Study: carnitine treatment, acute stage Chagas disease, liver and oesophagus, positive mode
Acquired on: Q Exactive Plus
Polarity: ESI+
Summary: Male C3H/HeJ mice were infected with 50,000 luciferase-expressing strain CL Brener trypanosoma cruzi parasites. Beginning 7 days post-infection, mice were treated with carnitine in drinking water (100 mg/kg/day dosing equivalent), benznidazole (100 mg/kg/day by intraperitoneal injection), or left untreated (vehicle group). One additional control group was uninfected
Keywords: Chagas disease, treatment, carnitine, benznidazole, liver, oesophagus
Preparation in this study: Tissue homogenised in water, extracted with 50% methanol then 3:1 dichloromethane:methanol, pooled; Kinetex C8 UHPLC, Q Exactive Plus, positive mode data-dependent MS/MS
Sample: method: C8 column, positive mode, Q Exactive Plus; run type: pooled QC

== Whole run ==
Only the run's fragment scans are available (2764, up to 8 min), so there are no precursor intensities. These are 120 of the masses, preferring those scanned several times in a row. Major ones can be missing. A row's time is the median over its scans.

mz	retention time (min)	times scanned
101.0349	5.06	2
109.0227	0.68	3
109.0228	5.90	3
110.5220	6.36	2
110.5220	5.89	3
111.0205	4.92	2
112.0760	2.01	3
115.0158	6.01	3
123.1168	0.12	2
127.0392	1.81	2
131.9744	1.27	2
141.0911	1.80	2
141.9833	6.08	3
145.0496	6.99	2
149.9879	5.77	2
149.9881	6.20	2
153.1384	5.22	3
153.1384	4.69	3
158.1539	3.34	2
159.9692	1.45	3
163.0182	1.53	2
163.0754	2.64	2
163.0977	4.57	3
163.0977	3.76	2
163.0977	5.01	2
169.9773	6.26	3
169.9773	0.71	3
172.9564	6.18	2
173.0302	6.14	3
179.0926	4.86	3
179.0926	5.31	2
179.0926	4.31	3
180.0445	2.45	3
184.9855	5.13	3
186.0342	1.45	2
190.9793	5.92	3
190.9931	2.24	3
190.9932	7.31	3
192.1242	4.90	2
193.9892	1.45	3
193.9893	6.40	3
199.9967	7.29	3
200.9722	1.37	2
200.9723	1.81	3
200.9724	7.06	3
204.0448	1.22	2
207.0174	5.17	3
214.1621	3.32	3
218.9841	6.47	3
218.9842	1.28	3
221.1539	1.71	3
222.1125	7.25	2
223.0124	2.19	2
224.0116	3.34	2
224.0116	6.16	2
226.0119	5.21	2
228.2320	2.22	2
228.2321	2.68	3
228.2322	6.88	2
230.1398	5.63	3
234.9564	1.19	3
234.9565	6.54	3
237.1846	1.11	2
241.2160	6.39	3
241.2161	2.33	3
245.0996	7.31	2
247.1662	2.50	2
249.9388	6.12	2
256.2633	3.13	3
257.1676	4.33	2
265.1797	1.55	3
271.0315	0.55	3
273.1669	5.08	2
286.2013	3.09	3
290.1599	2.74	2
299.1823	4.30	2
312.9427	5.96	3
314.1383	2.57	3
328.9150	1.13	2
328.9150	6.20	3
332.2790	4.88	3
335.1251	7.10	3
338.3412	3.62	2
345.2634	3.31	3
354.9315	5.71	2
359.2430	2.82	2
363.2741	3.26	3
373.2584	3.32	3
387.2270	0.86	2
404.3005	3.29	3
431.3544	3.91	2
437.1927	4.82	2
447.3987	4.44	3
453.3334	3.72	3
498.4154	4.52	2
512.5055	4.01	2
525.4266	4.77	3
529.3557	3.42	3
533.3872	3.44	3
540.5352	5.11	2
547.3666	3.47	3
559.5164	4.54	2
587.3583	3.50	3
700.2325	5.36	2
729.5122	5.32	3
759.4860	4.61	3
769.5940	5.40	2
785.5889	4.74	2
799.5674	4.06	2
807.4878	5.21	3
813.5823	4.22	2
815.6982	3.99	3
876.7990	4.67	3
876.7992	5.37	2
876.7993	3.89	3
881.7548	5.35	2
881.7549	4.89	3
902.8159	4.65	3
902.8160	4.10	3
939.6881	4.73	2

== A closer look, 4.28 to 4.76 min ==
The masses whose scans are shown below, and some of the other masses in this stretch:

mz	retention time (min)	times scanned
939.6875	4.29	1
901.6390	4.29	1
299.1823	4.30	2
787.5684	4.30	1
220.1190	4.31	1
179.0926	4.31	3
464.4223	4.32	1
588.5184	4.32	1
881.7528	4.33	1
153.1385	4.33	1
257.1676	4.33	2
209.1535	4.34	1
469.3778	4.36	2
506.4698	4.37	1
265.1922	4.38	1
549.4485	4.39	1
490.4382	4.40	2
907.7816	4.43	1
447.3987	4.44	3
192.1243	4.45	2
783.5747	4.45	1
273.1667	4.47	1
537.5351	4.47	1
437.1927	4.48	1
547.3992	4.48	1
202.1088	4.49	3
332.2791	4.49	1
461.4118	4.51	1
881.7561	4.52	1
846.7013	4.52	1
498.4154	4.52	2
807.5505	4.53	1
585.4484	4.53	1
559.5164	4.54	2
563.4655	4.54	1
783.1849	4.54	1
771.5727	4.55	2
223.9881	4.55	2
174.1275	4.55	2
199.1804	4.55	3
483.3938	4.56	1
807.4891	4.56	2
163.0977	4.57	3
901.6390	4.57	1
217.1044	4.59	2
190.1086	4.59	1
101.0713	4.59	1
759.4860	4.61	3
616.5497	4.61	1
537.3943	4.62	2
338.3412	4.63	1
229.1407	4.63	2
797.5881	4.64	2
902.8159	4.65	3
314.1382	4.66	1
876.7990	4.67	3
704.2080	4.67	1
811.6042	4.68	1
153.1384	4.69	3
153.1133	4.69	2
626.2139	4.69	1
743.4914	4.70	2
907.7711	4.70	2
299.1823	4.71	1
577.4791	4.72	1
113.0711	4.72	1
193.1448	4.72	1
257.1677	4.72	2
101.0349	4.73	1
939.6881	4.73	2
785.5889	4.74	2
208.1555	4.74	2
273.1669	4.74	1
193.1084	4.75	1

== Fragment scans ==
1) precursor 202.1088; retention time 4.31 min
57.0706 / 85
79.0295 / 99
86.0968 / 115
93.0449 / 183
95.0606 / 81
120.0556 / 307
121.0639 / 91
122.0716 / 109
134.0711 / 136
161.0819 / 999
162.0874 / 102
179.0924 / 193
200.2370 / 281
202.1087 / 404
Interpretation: Best ion formula, uncertain: C10H12N5+.
Peak formulas, by exact mass: 202.1087 C10H12N5+ (precursor); 161.0819 C8H9N4+ loss of C2H3N; 134.0711 C7H8N3+ loss of C3H4N2; 122.0716 C6H8N3+ loss of C4H4N2; 120.0556 C6H6N3+ loss of C4H6N2; 95.0606 C5H7N2+ loss of C5H5N3; 93.0449 C5H5N2+ loss of C5H7N3; 79.0295 C4H3N2+ loss of C6H9N3; 57.0706 C4H9+ loss of C6H3N5

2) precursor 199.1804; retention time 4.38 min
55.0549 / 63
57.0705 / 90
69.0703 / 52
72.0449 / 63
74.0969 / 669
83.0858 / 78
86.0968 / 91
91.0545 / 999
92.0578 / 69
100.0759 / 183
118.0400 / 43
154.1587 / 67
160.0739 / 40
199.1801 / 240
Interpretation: Best ion formula, uncertain: C11H23N2O+. This spectrum alone may not be enough to confirm it.
Possible structures for C11H22N2O [M+H]+ (probability): 3-cyclohexyl-1,1-diethylurea, CCN(CC)C(=O)NC1CCCCC1: 0.30; 3-(cyclopentylmethyl)-1,1-diethylurea, CCN(CC)C(=O)NCC1CCCC1: 0.04; other: 0.66
Peak formulas, by exact mass: 199.1801 C11H23N2O+ (precursor); 154.1587 C10H20N+ loss of CH3NO; 100.0759 C5H10NO+ loss of C6H13N; 91.0545 C7H7+; 86.0968 C5H12N+ loss of C6H11NO; 83.0858 C6H11+ loss of C5H12N2O; 74.0969 C4H12N+ loss of C7H11NO; 72.0449 C3H6NO+ loss of C8H17N; 69.0703 C5H9+ loss of C6H14N2O; 57.0705 C4H9+ loss of C7H14N2O; 55.0549 C4H7+ loss of C7H16N2O

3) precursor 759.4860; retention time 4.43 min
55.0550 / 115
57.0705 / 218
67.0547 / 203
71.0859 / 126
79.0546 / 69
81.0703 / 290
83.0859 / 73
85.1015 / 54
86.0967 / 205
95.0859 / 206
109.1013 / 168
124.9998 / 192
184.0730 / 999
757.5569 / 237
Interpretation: Fragments with one fitting formula: 109.1013 C8H13+, 95.0859 C7H11+, 86.0967 C5H12N+, 85.1015 C6H13+, 83.0859 C6H11+, 81.0703 C6H9+, 79.0546 C6H7+, 71.0859 C5H11+, 67.0547 C5H7+, 57.0705 C4H9+, 55.0550 C4H7+. No confident formula. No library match.

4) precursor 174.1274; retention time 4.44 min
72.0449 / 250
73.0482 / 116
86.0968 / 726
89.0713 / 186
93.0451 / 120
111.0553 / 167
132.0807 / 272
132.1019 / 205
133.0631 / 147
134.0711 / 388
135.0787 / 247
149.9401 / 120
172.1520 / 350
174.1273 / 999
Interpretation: Best ion formula, uncertain: C12H16N+.

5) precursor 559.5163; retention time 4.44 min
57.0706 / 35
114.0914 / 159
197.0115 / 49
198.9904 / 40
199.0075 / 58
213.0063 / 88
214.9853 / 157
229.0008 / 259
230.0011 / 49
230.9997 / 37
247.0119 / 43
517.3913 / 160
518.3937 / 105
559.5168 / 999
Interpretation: Ion formula C34H68N2NaO2+; adduct and structure open. Another ion of the same compound would help confirm this.

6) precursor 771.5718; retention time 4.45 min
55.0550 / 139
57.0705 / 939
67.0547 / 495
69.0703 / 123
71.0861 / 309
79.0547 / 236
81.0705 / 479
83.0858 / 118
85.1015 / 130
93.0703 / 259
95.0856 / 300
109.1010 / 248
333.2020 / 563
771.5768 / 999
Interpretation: Fragments with one fitting formula: 109.1010 C8H13+, 95.0856 C7H11+, 93.0703 C7H9+, 85.1015 C6H13+, 83.0858 C6H11+, 81.0705 C6H9+, 79.0547 C6H7+, 71.0861 C5H11+, 69.0703 C5H9+, 67.0547 C5H7+, 57.0705 C4H9+, 55.0550 C4H7+. No confident formula. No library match.

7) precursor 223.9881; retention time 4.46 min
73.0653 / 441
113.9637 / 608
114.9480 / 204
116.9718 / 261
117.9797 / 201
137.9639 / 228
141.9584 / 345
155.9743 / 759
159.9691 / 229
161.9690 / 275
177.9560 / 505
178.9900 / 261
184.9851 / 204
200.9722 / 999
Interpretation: Likely inorganic or metal-containing ion.

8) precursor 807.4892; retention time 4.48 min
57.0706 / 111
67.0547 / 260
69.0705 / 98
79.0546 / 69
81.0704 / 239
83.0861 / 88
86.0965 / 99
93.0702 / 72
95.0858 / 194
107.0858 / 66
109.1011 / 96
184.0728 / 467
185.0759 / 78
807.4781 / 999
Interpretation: Fragments with one fitting formula: 109.1011 C8H13+, 107.0858 C8H11+, 95.0858 C7H11+, 93.0702 C7H9+, 86.0965 C5H12N+, 83.0861 C6H11+, 81.0704 C6H9+, 79.0546 C6H7+, 69.0705 C5H9+, 67.0547 C5H7+, 57.0706 C4H9+. No confident formula. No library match.

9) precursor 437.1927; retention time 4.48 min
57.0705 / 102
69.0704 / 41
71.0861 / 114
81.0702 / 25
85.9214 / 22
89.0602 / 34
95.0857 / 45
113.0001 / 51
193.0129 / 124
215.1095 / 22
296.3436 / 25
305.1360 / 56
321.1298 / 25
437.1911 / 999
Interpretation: Best ion formula, uncertain: C24H30NaO6+.
Peak formulas, by exact mass: 437.1911 C24H30NaO6+ (precursor); 321.1298 C15H22NaO6+ loss of C9H8; 305.1360 C15H22NaO5+ loss of C9H8O; 193.0129 C9H5O5+; 95.0857 C7H11+; 81.0702 C6H9+; 71.0861 C5H11+; 69.0704 C5H9+; 57.0705 C4H9+

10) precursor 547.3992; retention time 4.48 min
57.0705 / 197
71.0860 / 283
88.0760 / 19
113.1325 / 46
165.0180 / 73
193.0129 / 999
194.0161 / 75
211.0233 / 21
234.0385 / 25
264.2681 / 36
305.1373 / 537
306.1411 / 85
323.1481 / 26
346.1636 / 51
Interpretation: C33H55O6+; most likely C33H54O6 as [M+H]+. No structure assigned. Likely class: Benzene and substituted derivatives.
Peak formulas, by exact mass: 305.1373 C17H21O5+; 193.0129 C9H5O5+; 165.0180 C8H5O4+; 113.1325 C8H17+; 71.0860 C5H11+; 57.0705 C4H9+

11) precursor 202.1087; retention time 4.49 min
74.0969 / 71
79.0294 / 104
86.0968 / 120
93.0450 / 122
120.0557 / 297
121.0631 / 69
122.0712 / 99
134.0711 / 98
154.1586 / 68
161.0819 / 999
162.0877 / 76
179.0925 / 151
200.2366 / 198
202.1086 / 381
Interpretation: Best ion formula, uncertain: C10H12N5+.
Peak formulas, by exact mass: 202.1086 C10H12N5+ (precursor); 161.0819 C8H9N4+ loss of C2H3N; 134.0711 C7H8N3+ loss of C3H4N2; 122.0712 C6H8N3+ loss of C4H4N2; 120.0557 C6H6N3+ loss of C4H6N2; 93.0450 C5H5N2+ loss of C5H7N3; 79.0294 C4H3N2+ loss of C6H9N3

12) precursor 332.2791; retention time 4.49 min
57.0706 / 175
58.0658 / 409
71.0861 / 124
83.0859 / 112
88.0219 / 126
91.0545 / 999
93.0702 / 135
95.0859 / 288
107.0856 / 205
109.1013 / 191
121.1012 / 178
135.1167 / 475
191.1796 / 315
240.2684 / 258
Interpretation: Best ion formula, uncertain: C18H38NO4+. This spectrum alone may not be enough to confirm it.
Peak formulas, by exact mass: 240.2684 C16H34N+ loss of C2H4O4; 135.1167 C10H15+; 121.1012 C9H13+; 109.1013 C8H13+; 107.0856 C8H11+; 95.0859 C7H11+; 93.0702 C7H9+; 91.0545 C7H7+; 83.0859 C6H11+; 71.0861 C5H11+; 57.0706 C4H9+

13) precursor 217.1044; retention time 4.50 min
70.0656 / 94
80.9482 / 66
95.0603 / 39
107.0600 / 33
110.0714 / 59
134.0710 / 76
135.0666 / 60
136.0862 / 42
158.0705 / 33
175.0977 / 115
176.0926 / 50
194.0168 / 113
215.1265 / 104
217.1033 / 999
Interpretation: Fragments with one fitting formula: 136.0862 C7H10N3+, 135.0666 C6H7N4+, 134.0710 C7H8N3+, 107.0600 C6H7N2+, 95.0603 C5H7N2+. No confident formula. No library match.

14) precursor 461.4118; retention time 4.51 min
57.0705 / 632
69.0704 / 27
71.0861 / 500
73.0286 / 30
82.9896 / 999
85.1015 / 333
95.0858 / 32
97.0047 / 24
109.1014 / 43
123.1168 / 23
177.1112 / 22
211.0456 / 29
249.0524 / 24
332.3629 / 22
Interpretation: Best ion formula, uncertain: C27H58O3P+.
Peak formulas, by exact mass: 109.1014 C8H13+; 85.1015 C6H13+; 82.9896 H4O3P+; 71.0861 C5H11+; 57.0705 C4H9+

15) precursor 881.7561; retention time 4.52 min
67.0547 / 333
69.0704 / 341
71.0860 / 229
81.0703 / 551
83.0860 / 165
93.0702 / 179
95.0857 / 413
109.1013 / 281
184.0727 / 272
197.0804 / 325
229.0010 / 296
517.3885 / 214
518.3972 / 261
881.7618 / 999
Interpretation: Fragments with one fitting formula: 109.1013 C8H13+, 95.0857 C7H11+, 93.0702 C7H9+, 83.0860 C6H11+, 81.0703 C6H9+, 71.0860 C5H11+, 69.0704 C5H9+, 67.0547 C5H7+. No confident formula. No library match.

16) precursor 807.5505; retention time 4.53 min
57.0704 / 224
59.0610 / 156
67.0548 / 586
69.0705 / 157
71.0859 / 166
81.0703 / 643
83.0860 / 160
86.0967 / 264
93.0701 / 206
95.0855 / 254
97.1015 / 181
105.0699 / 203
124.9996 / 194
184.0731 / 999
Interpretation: Fragments with one fitting formula: 105.0699 C8H9+, 97.1015 C7H13+, 95.0855 C7H11+, 93.0701 C7H9+, 86.0967 C5H12N+, 83.0860 C6H11+, 81.0703 C6H9+, 71.0859 C5H11+, 69.0705 C5H9+, 67.0548 C5H7+, 59.0610 C2H7N2+, 57.0704 C4H9+. No confident formula. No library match.

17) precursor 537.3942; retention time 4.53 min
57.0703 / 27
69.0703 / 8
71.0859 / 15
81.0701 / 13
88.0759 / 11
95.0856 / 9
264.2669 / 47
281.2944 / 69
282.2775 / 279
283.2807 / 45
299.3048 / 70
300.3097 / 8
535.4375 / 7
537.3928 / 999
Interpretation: Fragments with one fitting formula: 71.0859 C5H11+, 57.0703 C4H9+. No confident formula. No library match.

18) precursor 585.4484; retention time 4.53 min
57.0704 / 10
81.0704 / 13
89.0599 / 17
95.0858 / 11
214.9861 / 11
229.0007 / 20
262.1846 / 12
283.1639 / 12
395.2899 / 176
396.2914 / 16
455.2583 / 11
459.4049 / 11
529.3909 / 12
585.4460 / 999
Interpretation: Ion formula C35H62NaO5+; adduct and structure open. Another ion of the same compound would help confirm this.

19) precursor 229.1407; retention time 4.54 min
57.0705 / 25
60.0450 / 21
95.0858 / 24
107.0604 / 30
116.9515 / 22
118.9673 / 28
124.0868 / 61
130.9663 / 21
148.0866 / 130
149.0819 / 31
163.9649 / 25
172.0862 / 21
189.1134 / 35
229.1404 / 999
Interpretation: Fragments with one fitting formula: 148.0866 C8H10N3+, 124.0868 C6H10N3+, 107.0604 C6H7N2+, 57.0705 C4H9+. Candidate ion formulas, none certain: C8H17N6O2+ 0.17. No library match.

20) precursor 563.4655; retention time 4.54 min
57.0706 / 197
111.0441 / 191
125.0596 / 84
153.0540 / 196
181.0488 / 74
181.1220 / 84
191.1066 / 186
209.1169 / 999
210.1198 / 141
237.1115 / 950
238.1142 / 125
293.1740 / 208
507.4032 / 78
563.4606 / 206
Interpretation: C35H63O5+; most likely C35H62O5 as [M+H]+. No structure assigned.
Peak formulas, by exact mass: 563.4606 C35H63O5+ (precursor); 507.4032 C31H55O5+ loss of C4H8; 293.1740 C17H25O4+; 237.1115 C13H17O4+; 209.1169 C12H17O3+; 191.1066 C12H15O2+; 181.1220 C11H17O2+; 181.0488 C9H9O4+; 153.0540 C8H9O3+; 125.0596 C7H9O2+; 111.0441 C6H7O2+; 57.0706 C4H9+

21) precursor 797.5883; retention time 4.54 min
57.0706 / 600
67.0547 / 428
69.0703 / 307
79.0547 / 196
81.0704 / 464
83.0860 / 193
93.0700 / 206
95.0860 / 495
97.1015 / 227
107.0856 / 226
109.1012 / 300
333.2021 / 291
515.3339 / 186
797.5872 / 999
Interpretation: Likely the lipid PE 40:4 (C45H82NO8P, [M+H]+). What was isolated is the M+1 isotope of that ion.

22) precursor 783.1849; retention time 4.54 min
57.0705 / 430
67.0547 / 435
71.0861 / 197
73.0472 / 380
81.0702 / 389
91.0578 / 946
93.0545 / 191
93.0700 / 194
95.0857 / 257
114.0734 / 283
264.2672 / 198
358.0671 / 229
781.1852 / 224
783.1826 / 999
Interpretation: Fragments with one fitting formula: 95.0857 C7H11+, 93.0700 C7H9+, 93.0545 C3H9O3+, 81.0702 C6H9+, 71.0861 C5H11+, 67.0547 C5H7+, 57.0705 C4H9+. No confident formula. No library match.

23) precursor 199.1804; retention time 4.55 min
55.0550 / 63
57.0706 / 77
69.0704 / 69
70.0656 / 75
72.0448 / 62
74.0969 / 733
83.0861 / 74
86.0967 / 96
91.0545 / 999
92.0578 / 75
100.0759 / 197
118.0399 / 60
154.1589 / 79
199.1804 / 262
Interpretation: Best ion formula, uncertain: C11H23N2O+. This spectrum alone may not be enough to confirm it.
Possible structures for C11H22N2O [M+H]+ (probability): 3-cyclohexyl-1,1-diethylurea, CCN(CC)C(=O)NC1CCCCC1: 0.30; 3-(cyclopentylmethyl)-1,1-diethylurea, CCN(CC)C(=O)NCC1CCCC1: 0.04; other: 0.66
Peak formulas, by exact mass: 199.1804 C11H23N2O+ (precursor); 154.1589 C10H20N+ loss of CH3NO; 100.0759 C5H10NO+ loss of C6H13N; 91.0545 C7H7+; 86.0967 C5H12N+ loss of C6H11NO; 83.0861 C6H11+ loss of C5H12N2O; 74.0969 C4H12N+ loss of C7H11NO; 72.0448 C3H6NO+ loss of C8H17N; 70.0656 C4H8N+ loss of C7H15NO; 69.0704 C5H9+ loss of C6H14N2O; 57.0706 C4H9+ loss of C7H14N2O; 55.0550 C4H7+ loss of C7H16N2O

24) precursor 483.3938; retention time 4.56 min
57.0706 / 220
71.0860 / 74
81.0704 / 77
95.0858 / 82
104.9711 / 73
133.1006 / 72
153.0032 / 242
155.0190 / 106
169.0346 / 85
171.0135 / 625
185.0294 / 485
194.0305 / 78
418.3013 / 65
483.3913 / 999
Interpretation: Best ion formula, uncertain: C27H57NaO3P+. Another ion of the same compound would help confirm this. Much of the strong signal is not assigned to this ion.

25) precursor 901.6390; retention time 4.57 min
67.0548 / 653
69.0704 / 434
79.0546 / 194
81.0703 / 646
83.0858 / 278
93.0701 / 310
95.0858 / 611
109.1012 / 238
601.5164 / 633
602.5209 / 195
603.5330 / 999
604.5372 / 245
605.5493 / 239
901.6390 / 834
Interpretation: Fragments with one fitting formula: 109.1012 C8H13+, 95.0858 C7H11+, 93.0701 C7H9+, 83.0858 C6H11+, 81.0703 C6H9+, 79.0546 C6H7+, 69.0704 C5H9+, 67.0548 C5H7+. No confident formula. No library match.

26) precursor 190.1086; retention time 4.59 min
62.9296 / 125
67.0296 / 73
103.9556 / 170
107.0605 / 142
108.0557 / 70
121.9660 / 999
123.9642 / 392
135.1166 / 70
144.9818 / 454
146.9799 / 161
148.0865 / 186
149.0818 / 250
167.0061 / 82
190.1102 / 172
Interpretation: Best ion formula, uncertain: C9H12N5+. This scan alone may not settle the call. Much of the strong signal is not assigned to this ion.

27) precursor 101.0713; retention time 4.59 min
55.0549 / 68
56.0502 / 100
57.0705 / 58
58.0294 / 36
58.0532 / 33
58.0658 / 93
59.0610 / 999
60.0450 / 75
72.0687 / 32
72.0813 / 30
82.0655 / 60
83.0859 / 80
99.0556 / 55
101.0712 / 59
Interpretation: C4H9N2O+; most likely C4H8N2O as [M+H]+. No structure assigned.
Peak formulas, by exact mass: 101.0712 C4H9N2O+ (precursor); 60.0450 C2H6NO+ loss of C2H3N; 59.0610 C2H7N2+ loss of C2H2O; 58.0658 C3H8N+ loss of HNCO; 56.0502 C3H6N+ loss of CH3NO

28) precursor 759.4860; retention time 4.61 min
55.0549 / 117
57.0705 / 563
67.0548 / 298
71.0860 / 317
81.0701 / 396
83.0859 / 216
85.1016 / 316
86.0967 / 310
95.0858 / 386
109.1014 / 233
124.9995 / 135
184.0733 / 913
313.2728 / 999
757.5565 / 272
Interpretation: Fragments with one fitting formula: 109.1014 C8H13+, 95.0858 C7H11+, 86.0967 C5H12N+, 85.1016 C6H13+, 83.0859 C6H11+, 81.0701 C6H9+, 71.0860 C5H11+, 67.0548 C5H7+, 57.0705 C4H9+, 55.0549 C4H7+. No confident formula. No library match.

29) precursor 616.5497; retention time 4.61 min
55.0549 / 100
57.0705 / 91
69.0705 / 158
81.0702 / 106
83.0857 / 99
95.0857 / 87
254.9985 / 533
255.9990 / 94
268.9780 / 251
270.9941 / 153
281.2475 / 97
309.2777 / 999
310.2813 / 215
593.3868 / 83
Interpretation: Fragments with one fitting formula: 95.0857 C7H11+, 83.0857 C6H11+, 81.0702 C6H9+, 69.0705 C5H9+, 57.0705 C4H9+, 55.0549 C4H7+. No confident formula. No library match.

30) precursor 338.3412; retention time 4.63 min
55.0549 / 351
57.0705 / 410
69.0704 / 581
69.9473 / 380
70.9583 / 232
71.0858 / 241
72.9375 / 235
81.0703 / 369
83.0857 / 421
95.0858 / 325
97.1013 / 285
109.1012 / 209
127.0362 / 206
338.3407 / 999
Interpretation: A weak lead: FA 22:1 amide, C22H43NO, [M+H]+.
Peak formulas, by exact mass: 338.3407 C22H44NO+ (precursor); 109.1012 C8H13+; 97.1013 C7H13+; 95.0858 C7H11+; 83.0857 C6H11+; 81.0703 C6H9+; 71.0858 C5H11+; 69.0704 C5H9+; 57.0705 C4H9+; 55.0549 C4H7+

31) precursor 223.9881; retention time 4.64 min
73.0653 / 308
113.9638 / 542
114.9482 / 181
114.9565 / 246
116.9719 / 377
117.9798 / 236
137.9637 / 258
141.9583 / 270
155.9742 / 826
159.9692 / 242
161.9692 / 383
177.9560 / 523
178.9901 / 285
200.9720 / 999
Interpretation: Likely inorganic or metal-containing ion.

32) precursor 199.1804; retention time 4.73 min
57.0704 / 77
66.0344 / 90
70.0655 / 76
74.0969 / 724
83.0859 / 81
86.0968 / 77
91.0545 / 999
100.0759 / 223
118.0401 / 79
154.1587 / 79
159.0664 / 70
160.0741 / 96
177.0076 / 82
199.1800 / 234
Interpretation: Best ion formula, uncertain: C11H23N2O+. This spectrum alone may not be enough to confirm it.
Possible structures for C11H22N2O [M+H]+ (probability): 3-cyclohexyl-1,1-diethylurea, CCN(CC)C(=O)NC1CCCCC1: 0.30; 3-(cyclopentylmethyl)-1,1-diethylurea, CCN(CC)C(=O)NCC1CCCC1: 0.04; other: 0.66
Peak formulas, by exact mass: 199.1800 C11H23N2O+ (precursor); 154.1587 C10H20N+ loss of CH3NO; 100.0759 C5H10NO+ loss of C6H13N; 91.0545 C7H7+; 86.0968 C5H12N+ loss of C6H11NO; 83.0859 C6H11+ loss of C5H12N2O; 74.0969 C4H12N+ loss of C7H11NO; 70.0655 C4H8N+ loss of C7H15NO; 66.0344 C4H4N+; 57.0704 C4H9+ loss of C7H14N2O

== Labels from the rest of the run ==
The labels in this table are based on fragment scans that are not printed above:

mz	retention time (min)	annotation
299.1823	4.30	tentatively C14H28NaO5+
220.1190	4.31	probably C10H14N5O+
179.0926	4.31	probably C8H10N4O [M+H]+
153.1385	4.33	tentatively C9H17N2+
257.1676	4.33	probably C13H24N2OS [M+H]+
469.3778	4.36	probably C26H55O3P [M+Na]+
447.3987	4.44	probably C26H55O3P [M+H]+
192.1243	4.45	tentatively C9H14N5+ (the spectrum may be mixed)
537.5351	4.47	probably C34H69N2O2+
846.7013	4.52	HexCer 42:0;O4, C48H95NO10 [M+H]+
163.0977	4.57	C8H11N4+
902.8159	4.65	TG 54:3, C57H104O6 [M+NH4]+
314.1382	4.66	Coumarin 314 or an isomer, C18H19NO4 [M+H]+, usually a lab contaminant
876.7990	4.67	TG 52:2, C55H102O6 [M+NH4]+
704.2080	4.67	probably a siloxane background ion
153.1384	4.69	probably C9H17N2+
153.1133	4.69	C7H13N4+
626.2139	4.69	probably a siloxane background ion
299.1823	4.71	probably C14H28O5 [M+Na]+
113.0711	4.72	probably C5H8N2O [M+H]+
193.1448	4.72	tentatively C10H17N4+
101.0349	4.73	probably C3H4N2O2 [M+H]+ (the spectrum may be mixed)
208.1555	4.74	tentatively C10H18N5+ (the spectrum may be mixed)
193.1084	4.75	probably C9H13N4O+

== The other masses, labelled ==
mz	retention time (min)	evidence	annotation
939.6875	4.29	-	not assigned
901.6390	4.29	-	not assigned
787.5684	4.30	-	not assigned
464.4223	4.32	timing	probably [M+NH4]+ of the molecule that gives 469.3778 (C26H55O3P)
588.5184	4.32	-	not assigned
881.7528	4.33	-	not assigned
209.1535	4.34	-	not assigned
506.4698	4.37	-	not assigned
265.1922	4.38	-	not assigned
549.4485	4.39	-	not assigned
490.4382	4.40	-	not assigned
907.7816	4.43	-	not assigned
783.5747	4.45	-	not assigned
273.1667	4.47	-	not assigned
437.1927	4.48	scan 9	tentatively C24H30NaO6+
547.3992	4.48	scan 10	probably C33H54O6 [M+H]+
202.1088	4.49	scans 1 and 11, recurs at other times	tentatively C10H12N5+ (perhaps background, or a peak's tail)
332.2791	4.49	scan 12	tentatively C18H38NO4+
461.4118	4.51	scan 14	tentatively C27H58O3P+
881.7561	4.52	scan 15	not assigned
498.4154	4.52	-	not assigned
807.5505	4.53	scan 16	not assigned
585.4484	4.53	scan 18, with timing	probably [M+Na]+ of the molecule that gives 563.4655 (C35H62O5)
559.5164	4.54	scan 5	probably C34H68N2NaO2+
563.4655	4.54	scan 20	probably C35H62O5 [M+H]+
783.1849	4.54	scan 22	not assigned
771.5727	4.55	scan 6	not assigned
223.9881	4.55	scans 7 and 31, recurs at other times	probably an inorganic or metal-containing ion (perhaps background, or a peak's tail)
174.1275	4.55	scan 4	tentatively C12H16N+
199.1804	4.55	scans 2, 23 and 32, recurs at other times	tentatively C11H23N2O+ (perhaps background, or a peak's tail)
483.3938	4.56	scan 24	tentatively C27H57NaO3P+ (the spectrum may be mixed)
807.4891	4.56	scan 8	not assigned
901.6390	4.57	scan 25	not assigned
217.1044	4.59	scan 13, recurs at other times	not assigned (perhaps background, or a peak's tail)
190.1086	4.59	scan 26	tentatively C9H12N5+ (the spectrum may be mixed)
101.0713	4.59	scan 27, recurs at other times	probably C4H8N2O [M+H]+ (perhaps background, or a peak's tail)
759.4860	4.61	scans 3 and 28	not assigned
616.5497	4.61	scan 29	not assigned
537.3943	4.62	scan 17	not assigned
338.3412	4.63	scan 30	tentatively FA 22:1 amide, C22H43NO [M+H]+, usually a lab contaminant
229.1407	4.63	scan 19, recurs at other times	not assigned (perhaps background, or a peak's tail)
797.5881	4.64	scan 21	perhaps an isotope peak of C45H83NO8P+
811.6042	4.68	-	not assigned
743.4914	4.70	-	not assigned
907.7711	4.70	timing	probably [M+Na]+ of the molecule that gives 902.8159 (TG 54:3)
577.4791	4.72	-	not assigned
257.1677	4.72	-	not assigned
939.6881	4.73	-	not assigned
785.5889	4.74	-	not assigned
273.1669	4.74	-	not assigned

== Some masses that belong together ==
- At 4.36 min, 2 masses probably come from one molecule, C26H55O3P: 469.3778 [M+Na]+ and 464.4223 [M+NH4]+.
- At 4.54 min, 2 masses probably come from one molecule, C35H62O5: 563.4655 [M+H]+ and 585.4484 [M+Na]+.
- At 4.65 min, 2 masses probably come from one molecule, TG 54:3 (C57H104O6): 902.8159 [M+NH4]+ and 907.7711 [M+Na]+.